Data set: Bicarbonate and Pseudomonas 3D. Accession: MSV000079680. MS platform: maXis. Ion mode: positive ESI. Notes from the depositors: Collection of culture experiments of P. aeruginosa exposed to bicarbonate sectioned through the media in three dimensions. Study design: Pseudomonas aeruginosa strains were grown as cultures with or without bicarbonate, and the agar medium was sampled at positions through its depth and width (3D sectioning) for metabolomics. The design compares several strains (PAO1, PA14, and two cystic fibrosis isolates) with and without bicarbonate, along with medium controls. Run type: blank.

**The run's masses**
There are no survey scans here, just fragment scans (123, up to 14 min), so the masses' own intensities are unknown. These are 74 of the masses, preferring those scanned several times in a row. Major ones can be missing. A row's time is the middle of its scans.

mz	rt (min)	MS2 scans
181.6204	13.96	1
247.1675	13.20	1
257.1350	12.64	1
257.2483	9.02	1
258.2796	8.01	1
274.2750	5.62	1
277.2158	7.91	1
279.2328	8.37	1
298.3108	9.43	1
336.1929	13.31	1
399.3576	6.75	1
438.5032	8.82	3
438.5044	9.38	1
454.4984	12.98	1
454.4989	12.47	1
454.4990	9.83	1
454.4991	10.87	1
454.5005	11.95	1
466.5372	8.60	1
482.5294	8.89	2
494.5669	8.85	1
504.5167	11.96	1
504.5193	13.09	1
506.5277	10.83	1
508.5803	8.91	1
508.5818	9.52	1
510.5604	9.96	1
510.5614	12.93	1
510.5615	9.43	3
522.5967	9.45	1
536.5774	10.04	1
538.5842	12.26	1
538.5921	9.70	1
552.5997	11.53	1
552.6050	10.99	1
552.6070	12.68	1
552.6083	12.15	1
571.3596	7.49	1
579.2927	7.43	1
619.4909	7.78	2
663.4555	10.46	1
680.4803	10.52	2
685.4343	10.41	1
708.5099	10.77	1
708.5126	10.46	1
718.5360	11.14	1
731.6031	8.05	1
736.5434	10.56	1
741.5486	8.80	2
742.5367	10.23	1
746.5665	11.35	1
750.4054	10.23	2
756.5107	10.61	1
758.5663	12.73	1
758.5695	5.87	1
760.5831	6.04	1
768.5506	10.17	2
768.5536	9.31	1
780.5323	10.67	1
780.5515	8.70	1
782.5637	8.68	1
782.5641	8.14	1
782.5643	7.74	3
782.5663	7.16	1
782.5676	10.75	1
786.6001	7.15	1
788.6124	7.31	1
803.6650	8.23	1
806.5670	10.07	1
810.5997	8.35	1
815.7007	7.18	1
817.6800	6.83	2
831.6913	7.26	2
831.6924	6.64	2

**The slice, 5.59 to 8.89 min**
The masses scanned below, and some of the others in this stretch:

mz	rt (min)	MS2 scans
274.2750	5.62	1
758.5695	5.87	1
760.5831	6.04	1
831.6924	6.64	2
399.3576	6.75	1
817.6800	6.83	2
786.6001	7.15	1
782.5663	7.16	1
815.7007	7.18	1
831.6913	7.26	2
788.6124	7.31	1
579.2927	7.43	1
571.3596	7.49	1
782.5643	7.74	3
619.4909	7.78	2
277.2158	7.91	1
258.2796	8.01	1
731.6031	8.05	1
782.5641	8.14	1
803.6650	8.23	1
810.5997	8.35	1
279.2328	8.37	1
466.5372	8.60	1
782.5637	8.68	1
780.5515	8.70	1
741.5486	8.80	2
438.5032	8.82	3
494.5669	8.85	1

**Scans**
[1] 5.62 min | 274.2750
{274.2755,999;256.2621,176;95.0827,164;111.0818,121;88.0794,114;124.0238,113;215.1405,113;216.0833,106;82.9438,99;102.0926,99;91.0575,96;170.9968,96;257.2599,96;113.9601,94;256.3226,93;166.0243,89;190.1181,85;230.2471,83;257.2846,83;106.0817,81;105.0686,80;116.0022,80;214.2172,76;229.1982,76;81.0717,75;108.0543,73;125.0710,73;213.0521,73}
Ion formula probably C16H36NO2+.

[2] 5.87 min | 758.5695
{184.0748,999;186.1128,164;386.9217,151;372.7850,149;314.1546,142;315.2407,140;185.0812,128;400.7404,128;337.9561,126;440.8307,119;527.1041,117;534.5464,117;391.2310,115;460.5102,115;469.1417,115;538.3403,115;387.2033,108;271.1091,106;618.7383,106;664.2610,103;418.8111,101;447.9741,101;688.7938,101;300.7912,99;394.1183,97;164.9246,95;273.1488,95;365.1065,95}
Level 3: PC 34:2 | C42H80NO8P | [M+H]+.
Peaks: 273.1488 = C17H21O3+ | 271.1091 = C13H20O4P+ | 186.1128 = C9H16NO3+ | 185.0812 = C9H13O4+

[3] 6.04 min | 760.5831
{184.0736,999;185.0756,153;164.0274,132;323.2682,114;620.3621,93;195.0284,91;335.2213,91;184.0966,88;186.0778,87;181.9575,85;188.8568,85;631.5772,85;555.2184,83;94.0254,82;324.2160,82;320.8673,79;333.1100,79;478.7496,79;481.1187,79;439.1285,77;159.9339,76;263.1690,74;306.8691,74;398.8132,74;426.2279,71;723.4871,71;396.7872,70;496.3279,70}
Level 3: PC 34:1 | C42H82NO8P | [M+H]+.
Peaks: 631.5772 = C38H80O4P+ | 335.2213 = C20H31O4+ | 324.2160 = C18H30NO4+ | 323.2682 = C17H40O3P+ | 195.0284 = C9H7O5+ | 184.0966 = C9H14NO3+

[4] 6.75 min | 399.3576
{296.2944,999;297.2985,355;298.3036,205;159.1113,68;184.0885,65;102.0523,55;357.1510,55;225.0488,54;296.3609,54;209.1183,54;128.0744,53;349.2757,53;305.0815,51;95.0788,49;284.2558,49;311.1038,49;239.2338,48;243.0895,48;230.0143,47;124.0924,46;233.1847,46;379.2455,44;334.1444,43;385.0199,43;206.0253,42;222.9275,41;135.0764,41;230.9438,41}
Likely formula C23H46N2O3 ([M+H]+, ion C23H47N2O3+). Confidence 0.90.
Chance of each structure for C23H46N2O3 [M+H]+: pendecamaine, CCCCCCCCCCCCCCCC(=O)NCCC[N+](C)(C)CC(=O)[O-] 0.50 | something else 0.50
Peaks: 296.2944 = C19H38NO+ | 284.2558 = C17H34NO2+ | 233.1847 = C11H25N2O3+ | 209.1183 = C12H17O3+ | 159.1113 = C7H15N2O2+ | 135.0764 = C4H11N2O3+

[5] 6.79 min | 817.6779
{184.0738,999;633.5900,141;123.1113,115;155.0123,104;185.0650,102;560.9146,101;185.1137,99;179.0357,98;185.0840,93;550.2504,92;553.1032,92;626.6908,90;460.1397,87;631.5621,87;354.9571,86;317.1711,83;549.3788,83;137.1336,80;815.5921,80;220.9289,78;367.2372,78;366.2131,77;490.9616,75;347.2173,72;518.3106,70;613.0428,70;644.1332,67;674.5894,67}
A weak lead: PC O-38:2, C46H90NO7P, [M+NH4]+. Confidence 0.60.

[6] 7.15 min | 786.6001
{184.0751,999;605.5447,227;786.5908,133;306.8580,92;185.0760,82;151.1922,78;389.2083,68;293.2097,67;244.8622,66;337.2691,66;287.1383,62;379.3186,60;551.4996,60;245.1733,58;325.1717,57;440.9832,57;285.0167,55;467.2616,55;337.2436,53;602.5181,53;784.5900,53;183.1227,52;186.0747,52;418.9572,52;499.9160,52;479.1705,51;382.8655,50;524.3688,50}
Ion formula probably C44H85NO8P+. Confidence 0.88. Likely class: Glycerophospholipids.
Peaks: 786.5908 = C44H85NO8P+ precursor | 551.4996 = C35H67O4+ | 524.3688 = C26H55NO7P+ | 379.3186 = C24H43O3+ | 293.2097 = C18H29O3+ | 287.1383 = C14H24O4P+ | 245.1733 = C13H25O4+ | 186.0747 = C8H12NO4+

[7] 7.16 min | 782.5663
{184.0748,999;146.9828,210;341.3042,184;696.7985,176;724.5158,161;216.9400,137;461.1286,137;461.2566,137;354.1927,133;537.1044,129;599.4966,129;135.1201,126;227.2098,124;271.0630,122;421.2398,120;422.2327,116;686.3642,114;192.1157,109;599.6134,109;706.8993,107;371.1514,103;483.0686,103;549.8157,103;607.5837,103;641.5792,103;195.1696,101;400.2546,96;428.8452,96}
A weak lead: PC 36:4, C44H80NO8P, [M+H]+. Confidence 0.57.
Peaks: 607.5837 = C43H75O+ | 599.6134 = C42H79O+ | 461.2566 = C22H40NO7P+• | 341.3042 = C21H41O3+ | 146.9828 = C4H4O4P+

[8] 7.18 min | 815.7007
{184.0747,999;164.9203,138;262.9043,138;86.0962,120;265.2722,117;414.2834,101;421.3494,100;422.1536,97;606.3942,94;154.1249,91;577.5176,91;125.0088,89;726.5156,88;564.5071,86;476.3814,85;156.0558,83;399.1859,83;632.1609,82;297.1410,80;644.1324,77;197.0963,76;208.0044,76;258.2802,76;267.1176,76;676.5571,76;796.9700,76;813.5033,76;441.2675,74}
Fragments are those of a sphingomyelin. Mass fits SM 42:1;O2, C47H95N2O6P, as [M+H]+.
Peaks: 564.5071 = C32H71NO4P+ | 258.2802 = C16H36NO+ | 197.0963 = C14H13O+ | 86.0962 = C5H12N+

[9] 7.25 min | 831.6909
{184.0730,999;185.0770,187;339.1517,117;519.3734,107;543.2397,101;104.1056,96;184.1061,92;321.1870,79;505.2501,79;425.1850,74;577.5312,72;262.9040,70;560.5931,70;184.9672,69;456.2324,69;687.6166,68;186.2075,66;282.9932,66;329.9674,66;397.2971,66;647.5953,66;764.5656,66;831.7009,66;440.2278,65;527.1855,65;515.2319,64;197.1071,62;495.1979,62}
Ion formula probably C47H96N2O7P+. This scan alone may not settle the call. Confidence 0.74.
Peaks: 831.7009 = C47H96N2O7P+ precursor | 104.1056 = C5H14NO+

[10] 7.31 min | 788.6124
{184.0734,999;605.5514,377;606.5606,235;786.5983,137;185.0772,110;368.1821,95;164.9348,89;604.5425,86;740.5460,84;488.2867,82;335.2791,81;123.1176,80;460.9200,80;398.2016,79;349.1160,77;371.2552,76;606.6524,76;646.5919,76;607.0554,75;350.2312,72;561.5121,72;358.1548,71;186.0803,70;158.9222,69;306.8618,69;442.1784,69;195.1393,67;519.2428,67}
Fragments are those of a phosphatidylcholine. Mass fits PC 36:1, C44H86NO8P, as [M+H]+. Sum composition; the individual chains are not resolved.
Peaks: 606.6524 = C41H84NO+ | 605.5514 = C39H73O4+ | 350.2312 = C20H32NO4+ | 335.2791 = C18H39O5+ | 123.1176 = C9H15+

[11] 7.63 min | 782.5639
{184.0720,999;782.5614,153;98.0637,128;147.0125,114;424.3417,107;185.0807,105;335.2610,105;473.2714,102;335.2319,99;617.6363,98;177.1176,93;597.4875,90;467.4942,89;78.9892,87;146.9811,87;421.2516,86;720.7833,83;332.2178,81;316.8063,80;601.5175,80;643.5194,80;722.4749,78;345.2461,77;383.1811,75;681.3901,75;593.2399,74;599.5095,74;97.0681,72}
Ion formula probably C42H82NNaO8P+. This ion alone may not settle the call. Confidence 0.84.
Peaks: 782.5614 = C42H82NNaO8P+ precursor | 599.5095 = C34H73NaO4P+ | 335.2610 = C24H33N+• | 332.2178 = C18H31NNaO3+ | 185.0807 = C9H13O4+ | 146.9811 = C2H5NaO4P+

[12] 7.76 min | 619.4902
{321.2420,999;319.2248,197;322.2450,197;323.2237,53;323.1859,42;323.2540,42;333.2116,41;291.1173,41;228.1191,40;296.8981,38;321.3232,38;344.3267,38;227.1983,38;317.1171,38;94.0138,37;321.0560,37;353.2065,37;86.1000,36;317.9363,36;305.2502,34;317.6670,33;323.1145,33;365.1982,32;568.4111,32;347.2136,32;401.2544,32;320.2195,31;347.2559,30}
Ion formula probably C38H67O6+. This scan alone may not settle the call. Confidence 0.82.
Peaks: 323.2237 = C19H31O4+ | 323.1859 = C18H27O5+ | 321.2420 = C20H33O3+ | 319.2248 = C20H31O3+

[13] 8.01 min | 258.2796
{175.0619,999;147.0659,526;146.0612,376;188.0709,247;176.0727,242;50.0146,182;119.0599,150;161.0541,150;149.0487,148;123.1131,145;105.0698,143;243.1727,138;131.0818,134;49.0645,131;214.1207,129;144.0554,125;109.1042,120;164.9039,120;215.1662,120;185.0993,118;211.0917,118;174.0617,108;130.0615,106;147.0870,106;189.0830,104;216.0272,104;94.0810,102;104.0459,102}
Ion formula probably C16H36NO+. Much of the strong signal is not assigned to this ion.

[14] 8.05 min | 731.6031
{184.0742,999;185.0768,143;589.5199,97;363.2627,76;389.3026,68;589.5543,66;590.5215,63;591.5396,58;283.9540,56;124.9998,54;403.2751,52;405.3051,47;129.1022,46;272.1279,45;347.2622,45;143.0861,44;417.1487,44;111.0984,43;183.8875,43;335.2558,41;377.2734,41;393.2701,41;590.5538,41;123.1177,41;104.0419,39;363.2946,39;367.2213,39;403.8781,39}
Level 3: SM 36:1;O2 | C41H83N2O6P | [M+H]+.
Peaks: 143.0861 = C11H11+ | 129.1022 = C6H13N2O+ | 124.9998 = C2H6O4P+ | 123.1177 = C9H15+

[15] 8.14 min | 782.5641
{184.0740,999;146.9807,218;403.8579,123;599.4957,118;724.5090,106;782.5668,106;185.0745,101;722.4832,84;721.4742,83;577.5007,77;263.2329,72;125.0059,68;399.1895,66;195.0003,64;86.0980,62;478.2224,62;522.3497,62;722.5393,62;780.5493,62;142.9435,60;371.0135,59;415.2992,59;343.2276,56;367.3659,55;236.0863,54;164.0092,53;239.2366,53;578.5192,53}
Ion formula probably C42H82NNaO8P+. Confidence 0.66. Likely class: Glycerophospholipids.
Peaks: 782.5668 = C42H82NNaO8P+ precursor | 722.5393 = C40H78NNaO6P+ (loss of C2H4O2) | 522.3497 = C24H54NNaO7P+ | 343.2276 = C22H31O3+ | 263.2329 = C16H32NaO+ | 239.2366 = C16H31O+ | 146.9807 = C2H5NaO4P+

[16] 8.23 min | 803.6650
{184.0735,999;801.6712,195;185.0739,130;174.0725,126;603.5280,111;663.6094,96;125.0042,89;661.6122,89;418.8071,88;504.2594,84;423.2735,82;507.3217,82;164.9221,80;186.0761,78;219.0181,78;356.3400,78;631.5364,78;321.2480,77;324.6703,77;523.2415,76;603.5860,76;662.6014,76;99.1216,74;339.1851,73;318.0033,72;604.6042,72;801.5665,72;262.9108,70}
Ion formula probably C45H92N2O7P+.
Peaks: 604.6042 = C40H78NO2+ | 507.3217 = C24H48N2O7P+

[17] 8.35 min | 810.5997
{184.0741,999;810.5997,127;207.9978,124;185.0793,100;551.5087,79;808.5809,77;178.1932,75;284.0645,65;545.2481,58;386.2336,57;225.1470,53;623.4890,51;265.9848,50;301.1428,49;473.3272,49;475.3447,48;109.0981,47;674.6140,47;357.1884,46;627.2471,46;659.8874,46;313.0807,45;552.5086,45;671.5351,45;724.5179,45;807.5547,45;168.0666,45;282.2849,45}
Fragments are those of a phosphatidylcholine. Mass fits PC 38:4, C46H84NO8P, as [M+H]+.
Peaks: 810.5997 = C46H85NO8P+ precursor | 671.5351 = C39H76O6P+ | 475.3447 = C29H47O5+ | 473.3272 = C29H45O5+ | 386.2336 = C23H32NO4+ | 313.0807 = C14H18O6P+ | 225.1470 = C13H21O3+

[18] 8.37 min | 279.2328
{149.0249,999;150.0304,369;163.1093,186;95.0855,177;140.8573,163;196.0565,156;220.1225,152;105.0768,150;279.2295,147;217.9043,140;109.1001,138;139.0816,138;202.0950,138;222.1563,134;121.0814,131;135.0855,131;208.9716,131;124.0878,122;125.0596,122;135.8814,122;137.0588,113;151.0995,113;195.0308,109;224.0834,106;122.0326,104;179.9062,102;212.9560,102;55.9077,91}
Fragments with one fitting formula: 95.0855 C7H11+.

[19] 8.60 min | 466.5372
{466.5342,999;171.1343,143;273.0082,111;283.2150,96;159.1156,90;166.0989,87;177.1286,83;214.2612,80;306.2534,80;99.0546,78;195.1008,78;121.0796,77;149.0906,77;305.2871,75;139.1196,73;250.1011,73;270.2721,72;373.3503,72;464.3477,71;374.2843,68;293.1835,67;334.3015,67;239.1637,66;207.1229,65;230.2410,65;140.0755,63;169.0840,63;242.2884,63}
Ion formula probably C32H68N+. This scan alone may not settle the call.

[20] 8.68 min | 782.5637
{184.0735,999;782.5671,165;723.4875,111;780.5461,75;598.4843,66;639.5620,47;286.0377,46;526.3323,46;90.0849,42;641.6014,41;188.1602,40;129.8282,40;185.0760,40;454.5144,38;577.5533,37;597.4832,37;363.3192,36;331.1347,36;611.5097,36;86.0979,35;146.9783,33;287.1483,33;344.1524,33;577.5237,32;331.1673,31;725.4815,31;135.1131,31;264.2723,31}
A weak lead: PC 36:4, C44H80NO8P, [M+H]+. Confidence 0.52.
Peaks: 782.5671 = C44H81NO8P+ precursor | 526.3323 = C28H49NO6P+

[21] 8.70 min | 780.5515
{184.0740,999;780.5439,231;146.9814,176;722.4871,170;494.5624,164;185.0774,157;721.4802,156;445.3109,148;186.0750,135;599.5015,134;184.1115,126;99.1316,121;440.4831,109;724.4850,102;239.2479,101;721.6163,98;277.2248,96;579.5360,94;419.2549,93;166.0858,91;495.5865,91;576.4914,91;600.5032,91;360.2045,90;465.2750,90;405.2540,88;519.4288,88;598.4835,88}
Likely the lipid PC 36:5 (C44H78NO8P, [M+H]+). Confidence 0.74.
Peaks: 780.5439 = C44H79NO8P+ precursor | 724.4850 = C40H71NO8P+ (loss of C4H8) | 722.4871 = C41H71O8P+• | 721.4802 = C41H70O8P+ (loss of C3H9N) | 599.5015 = C39H67O4+ | 579.5360 = C37H71O4+ | 494.5624 = C34H72N+ | 465.2750 = C26H42O5P+ | 440.4831 = C29H62NO+ | 186.0750 = C8H12NO4+ | 184.1115 = C13H14N+ | 166.0858 = C9H12NO2+

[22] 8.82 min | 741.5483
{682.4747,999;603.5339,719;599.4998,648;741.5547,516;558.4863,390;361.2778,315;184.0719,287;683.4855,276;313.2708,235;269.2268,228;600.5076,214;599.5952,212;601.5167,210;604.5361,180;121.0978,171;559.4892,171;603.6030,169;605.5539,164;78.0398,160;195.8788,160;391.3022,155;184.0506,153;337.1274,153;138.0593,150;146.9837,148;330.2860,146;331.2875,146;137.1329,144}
Neutral losses: C3H9N to 682.4747. Fragments with one fitting formula: 137.1329 C10H17+.

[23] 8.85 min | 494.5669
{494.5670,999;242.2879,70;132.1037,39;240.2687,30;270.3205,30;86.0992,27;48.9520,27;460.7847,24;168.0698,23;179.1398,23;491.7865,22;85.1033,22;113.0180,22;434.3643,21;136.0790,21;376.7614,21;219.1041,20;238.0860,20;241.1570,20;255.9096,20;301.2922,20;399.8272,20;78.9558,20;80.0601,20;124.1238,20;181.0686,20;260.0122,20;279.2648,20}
Ion formula probably C34H72N+.

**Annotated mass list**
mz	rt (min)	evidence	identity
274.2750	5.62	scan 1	tentatively C16H36NO2+
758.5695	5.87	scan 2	PC 34:2, C42H80NO8P [M+H]+
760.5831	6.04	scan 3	PC 34:1, C42H82NO8P [M+H]+
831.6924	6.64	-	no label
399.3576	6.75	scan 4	probably C23H46N2O3 [M+H]+
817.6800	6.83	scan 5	tentatively PC O-38:2, C46H90NO7P [M+NH4]+
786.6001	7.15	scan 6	tentatively C44H85NO8P+
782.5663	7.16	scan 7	tentatively PC 36:4, C44H80NO8P [M+H]+
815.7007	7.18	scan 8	SM 42:1;O2, C47H95N2O6P [M+H]+
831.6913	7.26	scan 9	tentatively C47H96N2O7P+
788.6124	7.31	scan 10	PC 36:1, C44H86NO8P [M+H]+
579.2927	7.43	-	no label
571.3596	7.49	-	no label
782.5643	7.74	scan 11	tentatively C42H82NNaO8P+
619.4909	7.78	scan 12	tentatively C38H67O6+
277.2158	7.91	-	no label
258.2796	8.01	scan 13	tentatively C16H36NO+ (the spectrum may be mixed)
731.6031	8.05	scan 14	SM 36:1;O2, C41H83N2O6P [M+H]+
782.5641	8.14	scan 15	tentatively C42H82NNaO8P+
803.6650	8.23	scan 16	tentatively C45H92N2O7P+
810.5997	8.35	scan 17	PC 38:4, C46H84NO8P [M+H]+
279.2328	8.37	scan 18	no label
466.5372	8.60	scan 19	tentatively C32H68N+
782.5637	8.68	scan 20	tentatively PC 36:4, C44H80NO8P [M+H]+
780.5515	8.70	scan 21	likely PC 36:5, C44H78NO8P [M+H]+
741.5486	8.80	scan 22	no label
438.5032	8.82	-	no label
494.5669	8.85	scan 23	tentatively C34H72N+